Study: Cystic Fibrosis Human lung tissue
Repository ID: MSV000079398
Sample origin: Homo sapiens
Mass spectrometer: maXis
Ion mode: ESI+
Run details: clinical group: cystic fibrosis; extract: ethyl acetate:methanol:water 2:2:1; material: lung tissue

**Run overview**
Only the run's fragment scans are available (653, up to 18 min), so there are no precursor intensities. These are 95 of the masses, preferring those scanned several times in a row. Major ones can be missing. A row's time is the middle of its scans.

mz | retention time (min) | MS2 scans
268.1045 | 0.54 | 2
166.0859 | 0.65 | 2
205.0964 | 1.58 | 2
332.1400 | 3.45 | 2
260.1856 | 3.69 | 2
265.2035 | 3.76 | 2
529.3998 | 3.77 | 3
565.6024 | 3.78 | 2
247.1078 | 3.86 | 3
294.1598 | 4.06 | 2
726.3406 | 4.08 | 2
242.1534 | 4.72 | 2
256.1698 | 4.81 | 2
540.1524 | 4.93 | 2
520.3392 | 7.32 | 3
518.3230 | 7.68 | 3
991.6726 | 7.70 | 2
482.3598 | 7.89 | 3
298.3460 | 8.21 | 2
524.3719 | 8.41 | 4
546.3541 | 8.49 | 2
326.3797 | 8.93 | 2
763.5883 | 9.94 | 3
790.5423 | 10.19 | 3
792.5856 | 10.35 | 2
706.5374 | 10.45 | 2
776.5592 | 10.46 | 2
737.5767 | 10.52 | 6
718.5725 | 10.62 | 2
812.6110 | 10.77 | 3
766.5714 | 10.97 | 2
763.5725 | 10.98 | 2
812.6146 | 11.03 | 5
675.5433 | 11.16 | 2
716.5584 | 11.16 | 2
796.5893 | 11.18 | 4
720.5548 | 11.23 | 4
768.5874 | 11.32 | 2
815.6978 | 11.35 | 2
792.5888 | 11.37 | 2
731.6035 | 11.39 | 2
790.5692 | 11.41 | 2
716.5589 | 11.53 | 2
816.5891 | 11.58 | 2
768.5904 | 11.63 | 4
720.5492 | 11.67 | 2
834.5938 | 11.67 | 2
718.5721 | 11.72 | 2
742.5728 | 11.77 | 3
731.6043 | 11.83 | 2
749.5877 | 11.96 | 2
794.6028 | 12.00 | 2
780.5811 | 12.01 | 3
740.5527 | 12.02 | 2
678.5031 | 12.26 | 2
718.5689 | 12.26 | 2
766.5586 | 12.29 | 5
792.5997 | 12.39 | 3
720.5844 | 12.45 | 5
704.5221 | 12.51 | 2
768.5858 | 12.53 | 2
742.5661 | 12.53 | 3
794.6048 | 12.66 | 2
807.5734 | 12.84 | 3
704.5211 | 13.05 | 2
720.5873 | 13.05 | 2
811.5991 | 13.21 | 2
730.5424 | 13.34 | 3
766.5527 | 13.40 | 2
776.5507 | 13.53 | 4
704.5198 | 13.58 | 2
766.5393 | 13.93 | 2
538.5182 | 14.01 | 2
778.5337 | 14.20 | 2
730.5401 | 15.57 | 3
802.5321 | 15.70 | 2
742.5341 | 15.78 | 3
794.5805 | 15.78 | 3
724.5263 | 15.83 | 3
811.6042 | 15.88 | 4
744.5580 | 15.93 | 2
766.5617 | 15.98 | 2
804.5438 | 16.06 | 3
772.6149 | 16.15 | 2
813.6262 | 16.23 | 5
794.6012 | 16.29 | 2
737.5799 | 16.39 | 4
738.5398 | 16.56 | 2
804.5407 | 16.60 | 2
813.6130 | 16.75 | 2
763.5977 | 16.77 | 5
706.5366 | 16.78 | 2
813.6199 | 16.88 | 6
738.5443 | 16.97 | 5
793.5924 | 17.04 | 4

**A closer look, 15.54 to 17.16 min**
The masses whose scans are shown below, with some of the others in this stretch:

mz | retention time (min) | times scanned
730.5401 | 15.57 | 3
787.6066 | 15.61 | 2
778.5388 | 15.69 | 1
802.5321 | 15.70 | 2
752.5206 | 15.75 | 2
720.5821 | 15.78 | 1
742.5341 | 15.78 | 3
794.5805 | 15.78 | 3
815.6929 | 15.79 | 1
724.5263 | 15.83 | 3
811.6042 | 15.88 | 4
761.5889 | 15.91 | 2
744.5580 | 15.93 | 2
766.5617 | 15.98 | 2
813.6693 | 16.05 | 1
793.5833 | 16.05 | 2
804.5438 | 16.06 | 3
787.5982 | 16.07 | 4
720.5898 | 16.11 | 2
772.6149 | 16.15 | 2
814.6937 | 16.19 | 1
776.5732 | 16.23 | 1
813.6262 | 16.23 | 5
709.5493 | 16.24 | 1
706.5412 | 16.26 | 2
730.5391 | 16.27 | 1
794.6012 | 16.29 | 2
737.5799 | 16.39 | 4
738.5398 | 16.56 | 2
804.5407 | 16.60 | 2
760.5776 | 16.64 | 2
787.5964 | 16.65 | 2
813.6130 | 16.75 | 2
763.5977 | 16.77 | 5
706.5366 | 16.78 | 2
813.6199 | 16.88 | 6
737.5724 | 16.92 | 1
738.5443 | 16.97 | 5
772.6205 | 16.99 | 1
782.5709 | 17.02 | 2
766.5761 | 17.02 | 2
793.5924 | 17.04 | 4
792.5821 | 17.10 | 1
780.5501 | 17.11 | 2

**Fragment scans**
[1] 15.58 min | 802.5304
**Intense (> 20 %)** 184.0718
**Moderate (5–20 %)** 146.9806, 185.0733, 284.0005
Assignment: Ion formula probably C46H77NO8P+. This scan alone may not settle the call. (p = 0.67)

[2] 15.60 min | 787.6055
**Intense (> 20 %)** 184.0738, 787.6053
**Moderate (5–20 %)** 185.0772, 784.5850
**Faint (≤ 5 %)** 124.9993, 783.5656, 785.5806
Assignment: Ion formula probably C44H85NO8P+. (p = 0.88) Class: Glycerophospholipids. The selected precursor is its M+1 isotope peak.

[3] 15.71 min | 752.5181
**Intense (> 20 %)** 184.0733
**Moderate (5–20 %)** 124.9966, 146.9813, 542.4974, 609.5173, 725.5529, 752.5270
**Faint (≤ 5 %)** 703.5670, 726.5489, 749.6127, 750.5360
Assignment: C42H75NO8P+; most likely C42H74NO8P as [M+H]+. No structure assigned. This scan alone may not settle the call. (p = 0.74)

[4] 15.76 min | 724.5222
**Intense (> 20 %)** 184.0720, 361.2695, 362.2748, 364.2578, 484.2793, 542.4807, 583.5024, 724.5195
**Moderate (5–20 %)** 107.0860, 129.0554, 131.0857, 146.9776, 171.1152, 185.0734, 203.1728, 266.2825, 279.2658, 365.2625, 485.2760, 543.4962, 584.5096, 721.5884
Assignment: Precursor loses C2H8NO4P to 583.5024. Low-mass fragments fit 131.0857 C10H11+, 107.0860 C8H11+.

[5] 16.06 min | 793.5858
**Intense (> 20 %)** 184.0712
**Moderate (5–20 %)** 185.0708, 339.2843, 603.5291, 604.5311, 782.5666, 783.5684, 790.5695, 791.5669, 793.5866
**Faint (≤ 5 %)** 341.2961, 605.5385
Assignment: Ion formula probably C46H83NO7P+. The selected precursor is its M+1 isotope peak.

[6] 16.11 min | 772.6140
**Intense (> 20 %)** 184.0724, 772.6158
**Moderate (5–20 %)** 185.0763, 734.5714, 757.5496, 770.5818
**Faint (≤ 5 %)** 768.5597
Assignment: Probably PC O-36:2, C44H86NO7P, as [M+H]+. This scan alone may not settle the call. (p = 0.81)

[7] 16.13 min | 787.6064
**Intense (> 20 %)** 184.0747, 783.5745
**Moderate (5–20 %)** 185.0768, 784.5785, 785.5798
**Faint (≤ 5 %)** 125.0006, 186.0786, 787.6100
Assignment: Ion formula probably C44H85NO8P+. (p = 0.90) Class: Glycerophospholipids. The selected precursor is its M+1 isotope peak.

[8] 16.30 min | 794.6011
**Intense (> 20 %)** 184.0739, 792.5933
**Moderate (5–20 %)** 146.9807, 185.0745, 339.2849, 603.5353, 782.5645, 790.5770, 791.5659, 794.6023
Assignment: Ion formula probably C46H85NO7P+. (p = 0.63). Class: Glycerophospholipids.
Annotated peaks:
  603.5353 C39H71O4+
  794.6023 precursor

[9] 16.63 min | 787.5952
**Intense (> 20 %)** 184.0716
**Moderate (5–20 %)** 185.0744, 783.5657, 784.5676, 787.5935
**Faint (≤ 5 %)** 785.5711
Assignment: Ion formula probably C43H84N2O8P+. This ion alone may not settle the call. (p = 0.62)

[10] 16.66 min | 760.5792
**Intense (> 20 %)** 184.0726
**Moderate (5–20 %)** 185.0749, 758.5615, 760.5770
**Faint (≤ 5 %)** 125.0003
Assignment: C42H83NO8P+; most likely C42H82NO8P as [M+H]+. No structure assigned. (p = 0.85) Class: Glycerophospholipids. This scan alone may not settle the call.

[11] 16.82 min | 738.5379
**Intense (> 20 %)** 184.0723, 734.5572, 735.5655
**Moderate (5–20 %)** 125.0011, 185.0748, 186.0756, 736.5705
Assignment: Ion formula probably C42H77NO7P+. Much of the strong signal is not assigned to this ion.

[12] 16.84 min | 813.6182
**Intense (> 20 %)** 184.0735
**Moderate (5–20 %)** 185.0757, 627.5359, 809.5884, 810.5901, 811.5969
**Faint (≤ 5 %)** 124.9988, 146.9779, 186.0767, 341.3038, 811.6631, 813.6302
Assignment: Ion formula probably C45H86N2O8P+. This scan alone may not settle the call. (p = 0.67)

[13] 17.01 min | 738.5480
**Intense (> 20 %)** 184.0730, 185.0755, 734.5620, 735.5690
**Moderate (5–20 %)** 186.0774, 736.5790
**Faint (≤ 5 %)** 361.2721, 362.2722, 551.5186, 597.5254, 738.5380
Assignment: Ion formula probably C42H77NO7P+. Much of the strong signal is not assigned to this ion.

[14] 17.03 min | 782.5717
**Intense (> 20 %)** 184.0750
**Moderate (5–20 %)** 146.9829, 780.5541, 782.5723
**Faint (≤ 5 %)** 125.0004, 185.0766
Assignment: Ion formula probably C44H81NO8P+. (p = 0.70). Class: Glycerophospholipids.
Annotated peaks:
  146.9829 C4H4O4P+
  782.5723 precursor

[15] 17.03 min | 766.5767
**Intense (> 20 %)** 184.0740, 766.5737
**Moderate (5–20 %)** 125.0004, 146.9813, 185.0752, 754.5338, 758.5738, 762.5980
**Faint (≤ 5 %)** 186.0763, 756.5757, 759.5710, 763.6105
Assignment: Composition C44H81NO7P+; not identified further. (p = 0.98) Class: Glycerophospholipids. This scan alone may not settle the call.

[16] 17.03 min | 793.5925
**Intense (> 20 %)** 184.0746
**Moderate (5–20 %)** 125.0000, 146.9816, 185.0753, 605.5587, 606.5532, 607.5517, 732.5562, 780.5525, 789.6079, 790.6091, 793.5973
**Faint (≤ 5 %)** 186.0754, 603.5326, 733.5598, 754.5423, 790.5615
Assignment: Tentatively the lipid PC O-38:6 (C46H82NO7P, [M+H]+). The selected precursor is its M+1 isotope peak. (p = 0.67)

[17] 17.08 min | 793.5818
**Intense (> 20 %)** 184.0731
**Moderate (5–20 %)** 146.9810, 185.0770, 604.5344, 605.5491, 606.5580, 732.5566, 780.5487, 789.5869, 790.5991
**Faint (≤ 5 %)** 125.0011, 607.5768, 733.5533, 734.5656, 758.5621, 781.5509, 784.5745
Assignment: Tentatively the lipid PC 34:1;O2 (C42H82NO10P, [M+H]+). The selected precursor is its M+1 isotope peak. (p = 0.69)

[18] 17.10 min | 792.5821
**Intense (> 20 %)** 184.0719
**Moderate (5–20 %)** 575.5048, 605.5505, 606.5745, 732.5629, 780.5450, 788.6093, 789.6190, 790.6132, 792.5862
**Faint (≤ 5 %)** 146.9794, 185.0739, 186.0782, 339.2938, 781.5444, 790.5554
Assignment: C42H83NO10P+; most likely C42H82NO10P as [M+H]+. No structure assigned. (p = 0.78). Class: Glycerophospholipids.
Annotated peaks:
  575.5048 C37H67O4+
  605.5505 C39H73O4+

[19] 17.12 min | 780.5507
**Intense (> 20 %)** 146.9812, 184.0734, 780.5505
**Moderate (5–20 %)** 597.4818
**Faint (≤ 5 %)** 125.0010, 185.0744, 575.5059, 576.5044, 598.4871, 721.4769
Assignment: Ion formula probably C42H80NNaO8P+. (p = 0.62). Class: Glycerophospholipids.
Annotated peaks:
  146.9812 C2H5NaO4P+
  780.5505 precursor

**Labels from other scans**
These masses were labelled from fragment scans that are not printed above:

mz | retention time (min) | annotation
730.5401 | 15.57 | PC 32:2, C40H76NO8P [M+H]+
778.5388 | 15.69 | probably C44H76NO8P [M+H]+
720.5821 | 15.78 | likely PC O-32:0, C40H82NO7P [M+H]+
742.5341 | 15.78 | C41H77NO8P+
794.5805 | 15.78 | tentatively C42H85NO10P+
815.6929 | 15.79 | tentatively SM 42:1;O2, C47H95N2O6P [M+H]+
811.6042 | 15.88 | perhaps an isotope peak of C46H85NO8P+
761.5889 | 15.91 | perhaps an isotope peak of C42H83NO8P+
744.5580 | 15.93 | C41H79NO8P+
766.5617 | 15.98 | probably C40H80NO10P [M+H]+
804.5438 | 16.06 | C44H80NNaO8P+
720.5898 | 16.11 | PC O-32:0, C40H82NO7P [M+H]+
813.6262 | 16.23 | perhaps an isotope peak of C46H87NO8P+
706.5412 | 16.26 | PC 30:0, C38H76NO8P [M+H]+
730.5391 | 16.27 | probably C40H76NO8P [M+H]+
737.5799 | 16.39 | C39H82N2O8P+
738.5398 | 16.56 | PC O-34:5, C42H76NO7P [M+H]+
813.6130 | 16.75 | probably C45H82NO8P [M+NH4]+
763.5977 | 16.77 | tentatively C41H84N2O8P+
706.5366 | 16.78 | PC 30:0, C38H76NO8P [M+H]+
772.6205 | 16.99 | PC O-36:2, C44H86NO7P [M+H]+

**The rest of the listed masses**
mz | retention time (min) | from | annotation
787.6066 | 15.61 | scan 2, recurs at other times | perhaps an isotope peak of C44H85NO8P+ (perhaps background, or a peak's tail)
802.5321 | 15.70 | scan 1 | tentatively C46H77NO8P+
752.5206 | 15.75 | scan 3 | probably C42H74NO8P [M+H]+
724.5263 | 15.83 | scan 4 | no label
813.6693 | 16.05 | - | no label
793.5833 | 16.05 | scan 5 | perhaps an isotope peak of C46H83NO7P+
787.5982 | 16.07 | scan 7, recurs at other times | perhaps an isotope peak of C44H85NO8P+ (perhaps background, or a peak's tail)
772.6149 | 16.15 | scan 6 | likely PC O-36:2, C44H86NO7P [M+H]+
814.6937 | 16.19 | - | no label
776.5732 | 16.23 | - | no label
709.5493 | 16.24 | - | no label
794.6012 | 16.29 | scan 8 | tentatively C46H85NO7P+
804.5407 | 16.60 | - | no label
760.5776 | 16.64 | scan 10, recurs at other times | probably C42H82NO8P [M+H]+ (perhaps background, or a peak's tail)
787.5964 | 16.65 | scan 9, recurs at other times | tentatively C43H84N2O8P+ (perhaps background, or a peak's tail)
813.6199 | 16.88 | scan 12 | tentatively C45H86N2O8P+
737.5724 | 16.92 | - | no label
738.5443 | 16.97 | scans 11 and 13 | tentatively C42H77NO7P+ (the spectrum may be mixed)
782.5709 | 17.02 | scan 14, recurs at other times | tentatively C44H81NO8P+ (perhaps background, or a peak's tail)
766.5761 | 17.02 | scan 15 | probably C44H81NO7P+
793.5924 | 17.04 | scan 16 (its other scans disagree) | perhaps an isotope peak of C46H83NO7P+
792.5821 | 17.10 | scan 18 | probably C42H82NO10P [M+H]+
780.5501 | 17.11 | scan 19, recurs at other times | tentatively C42H80NNaO8P+ (perhaps background, or a peak's tail)